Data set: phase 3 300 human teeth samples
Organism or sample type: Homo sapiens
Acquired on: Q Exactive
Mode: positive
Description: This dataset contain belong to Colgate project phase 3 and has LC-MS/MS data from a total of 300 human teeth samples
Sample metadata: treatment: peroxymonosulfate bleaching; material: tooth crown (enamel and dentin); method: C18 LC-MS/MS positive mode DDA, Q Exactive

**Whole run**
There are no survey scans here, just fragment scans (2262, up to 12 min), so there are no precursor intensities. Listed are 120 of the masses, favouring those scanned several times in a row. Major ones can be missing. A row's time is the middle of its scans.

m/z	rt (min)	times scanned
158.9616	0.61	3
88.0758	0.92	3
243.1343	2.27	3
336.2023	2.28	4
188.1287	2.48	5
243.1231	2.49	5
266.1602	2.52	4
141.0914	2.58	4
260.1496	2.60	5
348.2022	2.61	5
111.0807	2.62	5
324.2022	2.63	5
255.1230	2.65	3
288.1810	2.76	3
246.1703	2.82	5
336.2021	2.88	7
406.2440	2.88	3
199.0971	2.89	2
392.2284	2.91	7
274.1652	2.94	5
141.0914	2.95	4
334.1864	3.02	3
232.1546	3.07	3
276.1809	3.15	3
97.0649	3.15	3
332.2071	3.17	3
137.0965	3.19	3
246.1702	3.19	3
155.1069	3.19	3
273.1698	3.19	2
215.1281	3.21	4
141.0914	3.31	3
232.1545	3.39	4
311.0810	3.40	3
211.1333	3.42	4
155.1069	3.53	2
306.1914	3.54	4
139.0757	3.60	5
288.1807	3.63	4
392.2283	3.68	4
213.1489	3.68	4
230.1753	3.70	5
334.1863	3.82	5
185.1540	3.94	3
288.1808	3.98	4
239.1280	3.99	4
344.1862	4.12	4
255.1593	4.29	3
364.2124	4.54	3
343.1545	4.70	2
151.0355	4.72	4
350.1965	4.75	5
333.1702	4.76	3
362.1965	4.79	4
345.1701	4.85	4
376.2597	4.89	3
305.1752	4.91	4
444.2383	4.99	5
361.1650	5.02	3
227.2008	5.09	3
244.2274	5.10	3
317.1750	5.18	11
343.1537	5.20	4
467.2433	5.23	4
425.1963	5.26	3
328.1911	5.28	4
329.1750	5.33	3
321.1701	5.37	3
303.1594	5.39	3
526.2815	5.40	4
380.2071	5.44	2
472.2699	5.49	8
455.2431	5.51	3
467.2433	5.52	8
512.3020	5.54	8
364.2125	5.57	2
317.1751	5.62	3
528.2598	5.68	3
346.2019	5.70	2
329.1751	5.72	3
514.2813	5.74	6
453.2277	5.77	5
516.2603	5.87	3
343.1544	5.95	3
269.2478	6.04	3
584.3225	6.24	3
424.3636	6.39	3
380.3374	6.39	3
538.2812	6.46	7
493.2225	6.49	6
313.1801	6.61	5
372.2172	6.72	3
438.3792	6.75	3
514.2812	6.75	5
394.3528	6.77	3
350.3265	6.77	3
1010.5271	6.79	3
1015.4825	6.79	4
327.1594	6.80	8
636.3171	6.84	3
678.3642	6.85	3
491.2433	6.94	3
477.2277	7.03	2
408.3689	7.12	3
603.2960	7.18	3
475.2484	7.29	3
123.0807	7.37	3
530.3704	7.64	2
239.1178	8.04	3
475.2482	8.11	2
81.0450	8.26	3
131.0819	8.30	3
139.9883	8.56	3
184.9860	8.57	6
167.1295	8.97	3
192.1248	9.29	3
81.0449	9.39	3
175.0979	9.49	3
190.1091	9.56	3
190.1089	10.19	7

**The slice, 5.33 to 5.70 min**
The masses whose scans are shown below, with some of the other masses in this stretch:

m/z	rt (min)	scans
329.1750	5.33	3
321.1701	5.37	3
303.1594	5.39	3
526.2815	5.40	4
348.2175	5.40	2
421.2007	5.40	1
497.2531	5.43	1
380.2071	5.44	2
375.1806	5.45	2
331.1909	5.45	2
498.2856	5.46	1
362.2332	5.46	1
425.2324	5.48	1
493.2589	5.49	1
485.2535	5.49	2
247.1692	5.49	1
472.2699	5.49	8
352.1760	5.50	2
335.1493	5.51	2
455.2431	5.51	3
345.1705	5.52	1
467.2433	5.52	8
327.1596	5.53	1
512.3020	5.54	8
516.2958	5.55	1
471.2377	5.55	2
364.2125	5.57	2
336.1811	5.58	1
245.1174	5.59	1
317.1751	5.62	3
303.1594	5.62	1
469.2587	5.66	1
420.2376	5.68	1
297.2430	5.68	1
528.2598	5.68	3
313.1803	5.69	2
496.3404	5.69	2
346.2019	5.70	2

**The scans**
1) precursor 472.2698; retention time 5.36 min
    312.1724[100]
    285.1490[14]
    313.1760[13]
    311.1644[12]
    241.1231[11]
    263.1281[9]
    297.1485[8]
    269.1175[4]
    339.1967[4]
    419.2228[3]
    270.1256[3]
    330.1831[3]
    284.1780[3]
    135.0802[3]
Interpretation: Ion C27H38NO6+, likely [M+NH4]+ of C27H34O6; structure open.
Peak assignments: 312.1724 C20H24O3+•; 311.1644 C20H23O3+; 297.1485 C19H21O3+; 285.1490 C18H21O3+; 269.1175 C17H17O3+; 263.1281 C15H19O4+; 241.1231 C16H17O2+

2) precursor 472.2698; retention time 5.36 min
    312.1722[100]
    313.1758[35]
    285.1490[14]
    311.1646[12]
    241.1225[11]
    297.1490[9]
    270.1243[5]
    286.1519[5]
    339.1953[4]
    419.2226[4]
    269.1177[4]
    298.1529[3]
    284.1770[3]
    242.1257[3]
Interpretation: Ion C27H38NO6+, likely [M+NH4]+ of C27H34O6; structure open.
Peak assignments: 312.1722 C20H24O3+•; 311.1646 C20H23O3+; 297.1490 C19H21O3+; 285.1490 C18H21O3+; 241.1225 C16H17O2+

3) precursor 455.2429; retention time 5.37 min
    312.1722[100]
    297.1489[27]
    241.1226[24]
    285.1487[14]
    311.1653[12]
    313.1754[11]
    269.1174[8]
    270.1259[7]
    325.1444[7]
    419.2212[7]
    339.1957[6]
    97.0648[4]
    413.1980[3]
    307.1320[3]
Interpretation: Tentative composition C27H35O6+.
Peak assignments: 339.1957 C22H27O3+; 325.1444 C20H21O4+; 312.1722 C20H24O3+•; 311.1653 C20H23O3+; 297.1489 C19H21O3+; 285.1487 C18H21O3+; 269.1174 C17H17O3+; 241.1226 C16H17O2+

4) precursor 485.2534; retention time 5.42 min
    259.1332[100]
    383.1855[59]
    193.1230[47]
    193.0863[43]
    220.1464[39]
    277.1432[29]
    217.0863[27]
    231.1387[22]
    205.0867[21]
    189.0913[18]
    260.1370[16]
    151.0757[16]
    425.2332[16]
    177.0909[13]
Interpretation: Ion C28H37O7+, likely [M+H]+ of C28H36O7; structure open.
Peak assignments: 425.2332 C26H33O5+ (loss of C2H4O2); 383.1855 C23H27O5+; 277.1432 C16H21O4+; 259.1332 C16H19O3+; 231.1387 C15H19O2+; 220.1464 C14H20O2+•; 217.0863 C13H13O3+; 205.0867 C12H13O3+; 193.1230 C12H17O2+; 193.0863 C11H13O3+; 189.0913 C12H13O2+; 177.0909 C11H13O2+; 151.0757 C9H11O2+
Chance of each structure for C28H36O7 [M+H]+: CCCc1c(OCCCOc2ccc(C(C)=O)c(OC)c2CCC)ccc2c1OC(C(=O)O)CC2 39%; none of these 61%

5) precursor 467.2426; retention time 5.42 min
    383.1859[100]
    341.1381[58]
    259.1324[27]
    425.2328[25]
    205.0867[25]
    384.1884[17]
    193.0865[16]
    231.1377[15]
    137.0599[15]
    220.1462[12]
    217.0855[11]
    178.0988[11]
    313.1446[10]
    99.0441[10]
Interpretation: Elutes with scan 4, and together they fit one molecule, C28H36O7, as [M+H]+ there and [M+H-H2O]+ here. That would make the ion C28H35O6+.
Peak assignments: 425.2328 C26H33O5+ (loss of C2H2O); 383.1859 C23H27O5+ (loss of C5H8O); 313.1446 C19H21O4+; 231.1377 C15H19O2+; 220.1462 C14H20O2+•; 217.0855 C13H13O3+; 205.0867 C12H13O3+; 193.0865 C11H13O3+; 178.0988 C11H14O2+•; 137.0599 C8H9O2+; 99.0441 C5H7O2+

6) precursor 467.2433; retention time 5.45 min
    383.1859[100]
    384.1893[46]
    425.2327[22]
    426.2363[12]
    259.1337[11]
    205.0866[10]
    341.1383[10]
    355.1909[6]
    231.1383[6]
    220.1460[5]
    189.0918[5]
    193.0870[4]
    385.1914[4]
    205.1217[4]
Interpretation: Comes out with scan 4, and the two masses fit one molecule, C28H36O7, as [M+H]+ there and [M+H-H2O]+ here. That would make the ion C28H35O6+.
Peak assignments: 425.2327 C26H33O5+ (loss of C2H2O); 383.1859 C23H27O5+ (loss of C5H8O); 355.1909 C22H27O4+; 341.1383 C20H21O5+; 259.1337 C16H19O3+; 231.1383 C15H19O2+; 205.0866 C12H13O3+; 193.0870 C11H13O3+; 189.0918 C12H13O2+

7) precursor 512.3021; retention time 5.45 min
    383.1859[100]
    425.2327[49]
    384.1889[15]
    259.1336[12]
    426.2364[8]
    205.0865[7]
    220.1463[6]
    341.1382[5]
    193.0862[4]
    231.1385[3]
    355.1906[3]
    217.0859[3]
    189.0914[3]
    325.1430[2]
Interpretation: Ranked ion formulas (unconfirmed): C30H42NO6+, score 0.34.

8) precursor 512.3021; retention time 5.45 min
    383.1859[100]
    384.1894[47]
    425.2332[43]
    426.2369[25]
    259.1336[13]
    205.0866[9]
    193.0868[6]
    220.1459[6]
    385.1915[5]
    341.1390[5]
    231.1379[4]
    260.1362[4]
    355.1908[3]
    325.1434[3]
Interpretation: Ranked ion formulas (unconfirmed): C30H42NO6+, score 0.17.

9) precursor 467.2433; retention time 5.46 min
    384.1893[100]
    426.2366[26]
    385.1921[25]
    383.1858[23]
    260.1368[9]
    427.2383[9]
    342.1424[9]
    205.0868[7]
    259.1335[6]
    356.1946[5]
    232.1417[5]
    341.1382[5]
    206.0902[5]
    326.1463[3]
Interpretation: Appears at about the same time as scan 4, and together they fit one molecule, C28H36O7, as [M+H]+ there and [M+H-H2O]+ here. So this ion is probably C28H35O6+.

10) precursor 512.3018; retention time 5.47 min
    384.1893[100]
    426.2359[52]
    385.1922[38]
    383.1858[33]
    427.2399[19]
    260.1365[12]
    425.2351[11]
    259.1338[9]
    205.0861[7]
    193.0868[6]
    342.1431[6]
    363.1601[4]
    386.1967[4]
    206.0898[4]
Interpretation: Tentative composition C30H42NO6+. This scan alone may not settle the call.

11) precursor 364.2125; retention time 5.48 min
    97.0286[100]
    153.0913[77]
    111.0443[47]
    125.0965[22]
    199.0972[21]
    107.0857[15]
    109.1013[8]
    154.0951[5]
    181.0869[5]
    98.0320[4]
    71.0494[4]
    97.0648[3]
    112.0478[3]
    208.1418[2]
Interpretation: Tentative composition C20H30NO5+.
Peak assignments: 199.0972 C10H15O4+; 181.0869 C10H13O3+; 153.0913 C9H13O2+; 125.0965 C8H13O+; 111.0443 C6H7O2+; 109.1013 C8H13+; 107.0857 C8H11+; 97.0286 C5H5O2+

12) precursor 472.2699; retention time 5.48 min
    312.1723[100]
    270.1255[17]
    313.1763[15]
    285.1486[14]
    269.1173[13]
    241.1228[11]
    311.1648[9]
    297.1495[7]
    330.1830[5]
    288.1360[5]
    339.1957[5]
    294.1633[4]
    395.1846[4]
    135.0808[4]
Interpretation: Ion C27H38NO6+, likely [M+NH4]+ of C27H34O6; structure open.
Peak assignments: 339.1957 C22H27O3+; 312.1723 C20H24O3+•; 311.1648 C20H23O3+; 297.1495 C19H21O3+; 285.1486 C18H21O3+; 270.1255 C17H18O3+•; 269.1173 C17H17O3+; 241.1228 C16H17O2+

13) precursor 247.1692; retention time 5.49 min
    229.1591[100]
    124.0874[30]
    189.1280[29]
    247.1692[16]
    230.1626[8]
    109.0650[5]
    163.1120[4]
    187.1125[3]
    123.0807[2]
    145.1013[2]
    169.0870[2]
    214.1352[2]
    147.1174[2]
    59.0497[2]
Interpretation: Losses from the precursor: H2O to 229.1591.

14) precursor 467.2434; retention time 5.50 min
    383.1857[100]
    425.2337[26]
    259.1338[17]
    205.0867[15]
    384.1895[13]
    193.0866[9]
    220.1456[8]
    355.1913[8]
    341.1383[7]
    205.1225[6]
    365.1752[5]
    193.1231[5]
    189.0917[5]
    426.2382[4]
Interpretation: Comes out with scan 4, and the two masses fit one molecule, C28H36O7, as [M+H]+ there and [M+H-H2O]+ here. The ion is then C28H35O6+.
Peak assignments: 425.2337 C26H33O5+ (loss of C2H2O); 383.1857 C23H27O5+ (loss of C5H8O); 365.1752 C23H25O4+; 355.1913 C22H27O4+; 341.1383 C20H21O5+; 259.1338 C16H19O3+; 205.1225 C13H17O2+; 205.0867 C12H13O3+; 193.1231 C12H17O2+; 193.0866 C11H13O3+; 189.0917 C12H13O2+

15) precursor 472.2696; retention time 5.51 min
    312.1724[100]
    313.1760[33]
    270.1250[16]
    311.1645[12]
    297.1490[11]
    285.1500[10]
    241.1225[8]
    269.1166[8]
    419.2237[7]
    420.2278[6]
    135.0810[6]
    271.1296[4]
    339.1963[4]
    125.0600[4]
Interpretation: Ion C27H38NO6+, likely [M+NH4]+ of C27H34O6; structure open.
Peak assignments: 419.2237 C27H31O4+ (loss of 2 H2O + NH3); 339.1963 C22H27O3+; 312.1724 C20H24O3+•; 311.1645 C20H23O3+; 297.1490 C19H21O3+; 285.1500 C18H21O3+; 270.1250 C17H18O3+•; 241.1225 C16H17O2+; 135.0810 C9H11O+; 125.0600 C7H9O2+

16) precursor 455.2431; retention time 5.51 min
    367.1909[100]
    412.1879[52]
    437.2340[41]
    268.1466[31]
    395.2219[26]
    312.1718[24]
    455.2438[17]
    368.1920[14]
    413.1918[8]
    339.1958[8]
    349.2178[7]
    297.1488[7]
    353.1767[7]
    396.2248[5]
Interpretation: Ion formula C27H35O6+; adduct and structure open. This scan alone may not settle the call.
Peak assignments: 455.2438 C27H35O6+ precursor; 437.2340 C27H33O5+ (loss of H2O); 395.2219 C25H31O4+ (loss of C2H4O2); 367.1909 C23H27O4+ (loss of C4H8O2); 353.1767 C22H25O4+; 349.2178 C24H29O2+; 339.1958 C22H27O3+; 312.1718 C20H24O3+•; 297.1488 C19H21O3+; 268.1466 C18H20O2+•

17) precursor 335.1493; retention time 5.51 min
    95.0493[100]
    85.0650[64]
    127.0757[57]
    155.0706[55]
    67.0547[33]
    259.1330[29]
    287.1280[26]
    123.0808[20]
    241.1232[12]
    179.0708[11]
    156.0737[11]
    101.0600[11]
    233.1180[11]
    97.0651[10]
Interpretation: Tentative composition C18H23O6+.
Peak assignments: 287.1280 C17H19O4+ (loss of CH4O2); 259.1330 C16H19O3+ (loss of C2H4O3); 241.1232 C16H17O2+ (loss of C2H6O4); 233.1180 C14H17O3+; 179.0708 C10H11O3+; 155.0706 C8H11O3+; 127.0757 C7H11O2+; 101.0600 C5H9O2+; 97.0651 C6H9O+; 95.0493 C6H7O+; 85.0650 C5H9O+; 67.0547 C5H7+

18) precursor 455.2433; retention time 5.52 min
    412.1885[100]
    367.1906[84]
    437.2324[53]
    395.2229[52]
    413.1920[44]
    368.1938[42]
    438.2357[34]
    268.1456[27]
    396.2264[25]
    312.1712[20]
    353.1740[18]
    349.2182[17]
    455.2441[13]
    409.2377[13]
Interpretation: Ion C27H35O6+, likely [M+H]+ of C27H34O6; structure open.
Peak assignments: 455.2441 C27H35O6+ precursor; 437.2324 C27H33O5+ (loss of H2O); 412.1885 C24H28O6+•; 409.2377 C26H33O4+ (loss of CH2O2); 395.2229 C25H31O4+ (loss of C2H4O2); 367.1906 C23H27O4+ (loss of C4H8O2); 268.1456 C18H20O2+•

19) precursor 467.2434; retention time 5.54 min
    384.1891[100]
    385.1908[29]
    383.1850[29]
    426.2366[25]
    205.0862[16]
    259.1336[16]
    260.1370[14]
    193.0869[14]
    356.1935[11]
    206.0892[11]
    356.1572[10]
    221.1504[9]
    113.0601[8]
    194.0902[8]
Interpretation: Appears at about the same time as scan 4, and the two masses fit one molecule, C28H36O7, as [M+H]+ there and [M+H-H2O]+ here. That would make the ion C28H35O6+.

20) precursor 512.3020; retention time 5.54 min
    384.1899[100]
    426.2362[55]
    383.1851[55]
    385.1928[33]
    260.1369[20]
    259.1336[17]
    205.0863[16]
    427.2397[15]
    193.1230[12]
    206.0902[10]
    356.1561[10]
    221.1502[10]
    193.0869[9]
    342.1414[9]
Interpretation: Tentative composition C30H42NO6+. This scan alone may not settle the call.

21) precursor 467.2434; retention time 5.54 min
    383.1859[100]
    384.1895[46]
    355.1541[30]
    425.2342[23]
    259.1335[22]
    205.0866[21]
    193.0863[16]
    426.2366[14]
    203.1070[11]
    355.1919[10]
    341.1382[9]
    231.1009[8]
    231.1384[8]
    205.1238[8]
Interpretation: Comes out with scan 4, and together they fit one molecule, C28H36O7, as [M+H]+ there and [M+H-H2O]+ here. That would make the ion C28H35O6+.
Peak assignments: 425.2342 C26H33O5+ (loss of C2H2O); 383.1859 C23H27O5+ (loss of C5H8O); 355.1919 C22H27O4+; 355.1541 C21H23O5+; 259.1335 C16H19O3+; 231.1384 C15H19O2+; 205.1238 C13H17O2+; 205.0866 C12H13O3+; 203.1070 C13H15O2+; 193.0863 C11H13O3+

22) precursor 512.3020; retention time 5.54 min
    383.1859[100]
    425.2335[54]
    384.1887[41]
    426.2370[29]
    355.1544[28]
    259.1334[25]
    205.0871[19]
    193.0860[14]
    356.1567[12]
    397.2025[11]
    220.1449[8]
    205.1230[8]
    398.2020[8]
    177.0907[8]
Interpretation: Tentative composition C30H42NO6+. This scan alone may not settle the call.
Peak assignments: 425.2335 C26H33O5+ (loss of C4H9NO); 397.2025 C24H29O5+; 383.1859 C23H27O5+; 355.1544 C21H23O5+; 259.1334 C16H19O3+; 205.1230 C13H17O2+; 205.0871 C12H13O3+; 193.0860 C11H13O3+; 177.0907 C11H13O2+

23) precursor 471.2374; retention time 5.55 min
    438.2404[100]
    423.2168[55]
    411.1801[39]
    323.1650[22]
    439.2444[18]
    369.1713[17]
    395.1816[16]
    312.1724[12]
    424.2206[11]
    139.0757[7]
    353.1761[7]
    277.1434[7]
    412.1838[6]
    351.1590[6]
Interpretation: By mass alone: 139.0757 C8H11O2+. Ranked ion formulas (unconfirmed): C27H35O7+, score 0.17.

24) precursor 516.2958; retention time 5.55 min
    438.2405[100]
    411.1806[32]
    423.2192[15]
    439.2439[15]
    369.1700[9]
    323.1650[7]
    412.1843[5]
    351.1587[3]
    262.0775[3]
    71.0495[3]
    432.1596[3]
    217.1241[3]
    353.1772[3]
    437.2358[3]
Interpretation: Ion C29H42NO7+, likely [M+NH4]+ of C29H38O7; structure open.
Peak assignments: 438.2405 C27H34O5+•; 369.1700 C22H25O5+; 323.1650 C21H23O3+

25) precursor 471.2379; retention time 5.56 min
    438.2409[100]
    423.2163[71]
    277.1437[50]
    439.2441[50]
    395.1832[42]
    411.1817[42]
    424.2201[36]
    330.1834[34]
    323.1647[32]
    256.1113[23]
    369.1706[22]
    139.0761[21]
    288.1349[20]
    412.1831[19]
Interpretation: Tentative composition C27H35O7+. This ion alone may not settle the call.

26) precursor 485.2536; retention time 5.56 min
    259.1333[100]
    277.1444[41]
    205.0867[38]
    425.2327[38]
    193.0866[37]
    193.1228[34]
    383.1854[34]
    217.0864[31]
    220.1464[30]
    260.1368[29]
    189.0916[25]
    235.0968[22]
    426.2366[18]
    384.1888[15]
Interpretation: Ion C28H37O7+, likely [M+H]+ of C28H36O7; structure open.
Peak assignments: 425.2327 C26H33O5+ (loss of C2H4O2); 383.1854 C23H27O5+; 277.1444 C16H21O4+; 259.1333 C16H19O3+; 235.0968 C13H15O4+; 220.1464 C14H20O2+•; 217.0864 C13H13O3+; 205.0867 C12H13O3+; 193.1228 C12H17O2+; 193.0866 C11H13O3+; 189.0916 C12H13O2+
Chance of each structure for C28H36O7 [M+H]+: CCCc1c(OCCCOc2ccc(C(C)=O)c(OC)c2CCC)ccc2c1OC(C(=O)O)CC2 39%; none of these 61%

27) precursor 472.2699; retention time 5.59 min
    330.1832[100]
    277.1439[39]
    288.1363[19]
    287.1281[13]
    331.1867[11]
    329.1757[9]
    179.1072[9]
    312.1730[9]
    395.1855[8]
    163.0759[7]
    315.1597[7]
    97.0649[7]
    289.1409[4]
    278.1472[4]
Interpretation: Tentative composition C27H38NO6+.
Peak assignments: 395.1855 C24H27O5+; 330.1832 C20H26O4+•; 329.1757 C20H25O4+; 315.1597 C19H23O4+; 288.1363 C17H20O4+•; 287.1281 C17H19O4+; 277.1439 C16H21O4+; 179.1072 C11H15O2+; 163.0759 C10H11O2+; 97.0649 C6H9O+

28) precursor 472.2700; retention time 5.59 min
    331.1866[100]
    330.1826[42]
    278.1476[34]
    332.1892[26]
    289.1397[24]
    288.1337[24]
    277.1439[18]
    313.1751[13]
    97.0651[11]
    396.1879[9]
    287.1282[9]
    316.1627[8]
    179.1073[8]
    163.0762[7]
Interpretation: Tentative composition C27H38NO6+. This scan alone may not settle the call. Some main peaks are unassigned, so the spectrum may be mixed.

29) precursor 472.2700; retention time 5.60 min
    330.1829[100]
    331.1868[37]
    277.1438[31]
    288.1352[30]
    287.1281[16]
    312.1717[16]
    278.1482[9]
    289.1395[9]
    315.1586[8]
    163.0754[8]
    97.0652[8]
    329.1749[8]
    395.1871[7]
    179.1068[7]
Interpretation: Tentative composition C27H38NO6+.
Peak assignments: 395.1871 C24H27O5+; 330.1829 C20H26O4+•; 329.1749 C20H25O4+; 287.1281 C17H19O4+; 277.1438 C16H21O4+; 179.1068 C11H15O2+; 163.0754 C10H11O2+; 97.0652 C6H9O+

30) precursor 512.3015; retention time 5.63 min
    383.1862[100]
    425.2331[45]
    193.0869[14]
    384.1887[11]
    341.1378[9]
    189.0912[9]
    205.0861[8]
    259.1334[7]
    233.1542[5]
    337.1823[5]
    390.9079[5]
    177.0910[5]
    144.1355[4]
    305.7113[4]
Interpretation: Tentative composition C30H42NO6+. This scan alone may not settle the call.
Peak assignments: 425.2331 C26H33O5+ (loss of C4H9NO); 383.1862 C23H27O5+; 259.1334 C16H19O3+; 233.1542 C15H21O2+; 205.0861 C12H13O3+; 193.0869 C11H13O3+; 189.0912 C12H13O2+; 177.0910 C11H13O2+

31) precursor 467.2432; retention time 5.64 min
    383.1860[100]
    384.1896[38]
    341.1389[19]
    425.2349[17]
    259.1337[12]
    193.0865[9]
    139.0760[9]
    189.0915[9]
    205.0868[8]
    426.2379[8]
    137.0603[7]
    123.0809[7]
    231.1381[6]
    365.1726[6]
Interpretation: This mass peaks at the same time as that of scan 4, and together they fit one molecule, C28H36O7, as [M+H]+ there and [M+H-H2O]+ here. The ion is then C28H35O6+.
Peak assignments: 383.1860 C23H27O5+ (loss of C5H8O); 341.1389 C20H21O5+; 259.1337 C16H19O3+; 231.1381 C15H19O2+; 205.0868 C12H13O3+; 193.0865 C11H13O3+; 189.0915 C12H13O2+; 139.0760 C8H11O2+; 137.0603 C8H9O2+

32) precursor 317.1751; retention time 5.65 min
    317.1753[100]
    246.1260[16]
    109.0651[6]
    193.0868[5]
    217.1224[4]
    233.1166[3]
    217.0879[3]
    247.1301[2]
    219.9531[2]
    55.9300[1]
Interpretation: Ion C19H25O4+, likely [M+H]+ of C19H24O4; structure open.
Peak assignments: 317.1753 C19H25O4+ precursor; 246.1260 C15H18O3+•; 217.1224 C14H17O2+; 193.0868 C11H13O3+; 109.0651 C7H9O+

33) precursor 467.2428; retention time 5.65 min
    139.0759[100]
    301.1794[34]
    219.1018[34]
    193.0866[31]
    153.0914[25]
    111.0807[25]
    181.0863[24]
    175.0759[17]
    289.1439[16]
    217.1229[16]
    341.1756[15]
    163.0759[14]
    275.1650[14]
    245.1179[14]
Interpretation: This mass peaks at the same time as that of scan 4, and the two masses fit one molecule, C28H36O7, as [M+H]+ there and [M+H-H2O]+ here. The ion is then C28H35O6+.
Peak assignments: 341.1756 C21H25O4+; 289.1439 C17H21O4+; 275.1650 C17H23O3+; 245.1179 C15H17O3+; 219.1018 C13H15O3+; 217.1229 C14H17O2+; 193.0866 C11H13O3+; 181.0863 C10H13O3+; 175.0759 C11H11O2+; 163.0759 C10H11O2+; 153.0914 C9H13O2+; 139.0759 C8H11O2+; 111.0807 C7H11O+

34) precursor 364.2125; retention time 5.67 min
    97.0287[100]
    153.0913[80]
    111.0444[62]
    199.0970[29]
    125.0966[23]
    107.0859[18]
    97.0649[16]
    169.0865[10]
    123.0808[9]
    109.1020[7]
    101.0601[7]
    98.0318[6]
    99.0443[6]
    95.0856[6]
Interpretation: Tentative composition C20H30NO5+.
Peak assignments: 199.0970 C10H15O4+; 169.0865 C9H13O3+; 153.0913 C9H13O2+; 125.0966 C8H13O+; 111.0444 C6H7O2+; 109.1020 C8H13+; 107.0859 C8H11+; 101.0601 C5H9O2+; 99.0443 C5H7O2+; 97.0649 C6H9O+; 97.0287 C5H5O2+; 95.0856 C7H11+

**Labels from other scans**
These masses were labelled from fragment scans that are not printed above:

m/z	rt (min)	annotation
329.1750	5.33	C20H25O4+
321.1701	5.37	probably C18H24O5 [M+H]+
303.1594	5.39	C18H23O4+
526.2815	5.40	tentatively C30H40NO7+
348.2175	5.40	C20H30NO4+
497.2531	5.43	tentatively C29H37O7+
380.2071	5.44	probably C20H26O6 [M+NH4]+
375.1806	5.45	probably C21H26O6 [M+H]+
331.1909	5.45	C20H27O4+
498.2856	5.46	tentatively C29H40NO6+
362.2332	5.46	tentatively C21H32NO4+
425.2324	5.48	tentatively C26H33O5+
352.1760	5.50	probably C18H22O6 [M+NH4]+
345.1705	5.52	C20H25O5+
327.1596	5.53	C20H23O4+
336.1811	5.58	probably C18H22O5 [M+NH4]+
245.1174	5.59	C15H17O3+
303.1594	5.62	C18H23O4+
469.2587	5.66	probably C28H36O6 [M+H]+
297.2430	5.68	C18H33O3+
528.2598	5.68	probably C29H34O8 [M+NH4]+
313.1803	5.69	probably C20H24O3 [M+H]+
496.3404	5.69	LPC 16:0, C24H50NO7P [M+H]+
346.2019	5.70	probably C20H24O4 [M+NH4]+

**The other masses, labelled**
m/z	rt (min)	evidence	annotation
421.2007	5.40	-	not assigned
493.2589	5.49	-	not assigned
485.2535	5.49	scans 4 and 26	probably C28H36O7 [M+H]+
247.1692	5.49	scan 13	not assigned
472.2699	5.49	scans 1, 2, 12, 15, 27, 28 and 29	probably C27H34O6 [M+NH4]+
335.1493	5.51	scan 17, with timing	probably [M+H]+ of the molecule that gives 352.1760 (C18H22O6)
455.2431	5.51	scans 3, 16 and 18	probably C27H34O6 [M+H]+
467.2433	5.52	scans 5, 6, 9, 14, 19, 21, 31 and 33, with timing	probably [M+H-H2O]+ of the molecule that gives 485.2535 (C28H36O7)
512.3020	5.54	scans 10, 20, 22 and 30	tentatively C30H42NO6+
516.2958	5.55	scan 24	probably C29H38O7 [M+NH4]+
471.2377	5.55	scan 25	tentatively C27H35O7+
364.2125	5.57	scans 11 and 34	tentatively C20H30NO5+
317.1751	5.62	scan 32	probably C19H24O4 [M+H]+
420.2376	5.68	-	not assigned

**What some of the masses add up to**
- At 5.49 min, 2 masses probably come from one molecule, C28H36O7: 485.2535 [M+H]+ and 467.2433 [M+H-H2O]+.
- At 5.50 min, 2 masses probably come from one molecule, C18H22O6: 352.1760 [M+NH4]+ and 335.1493 [M+H]+.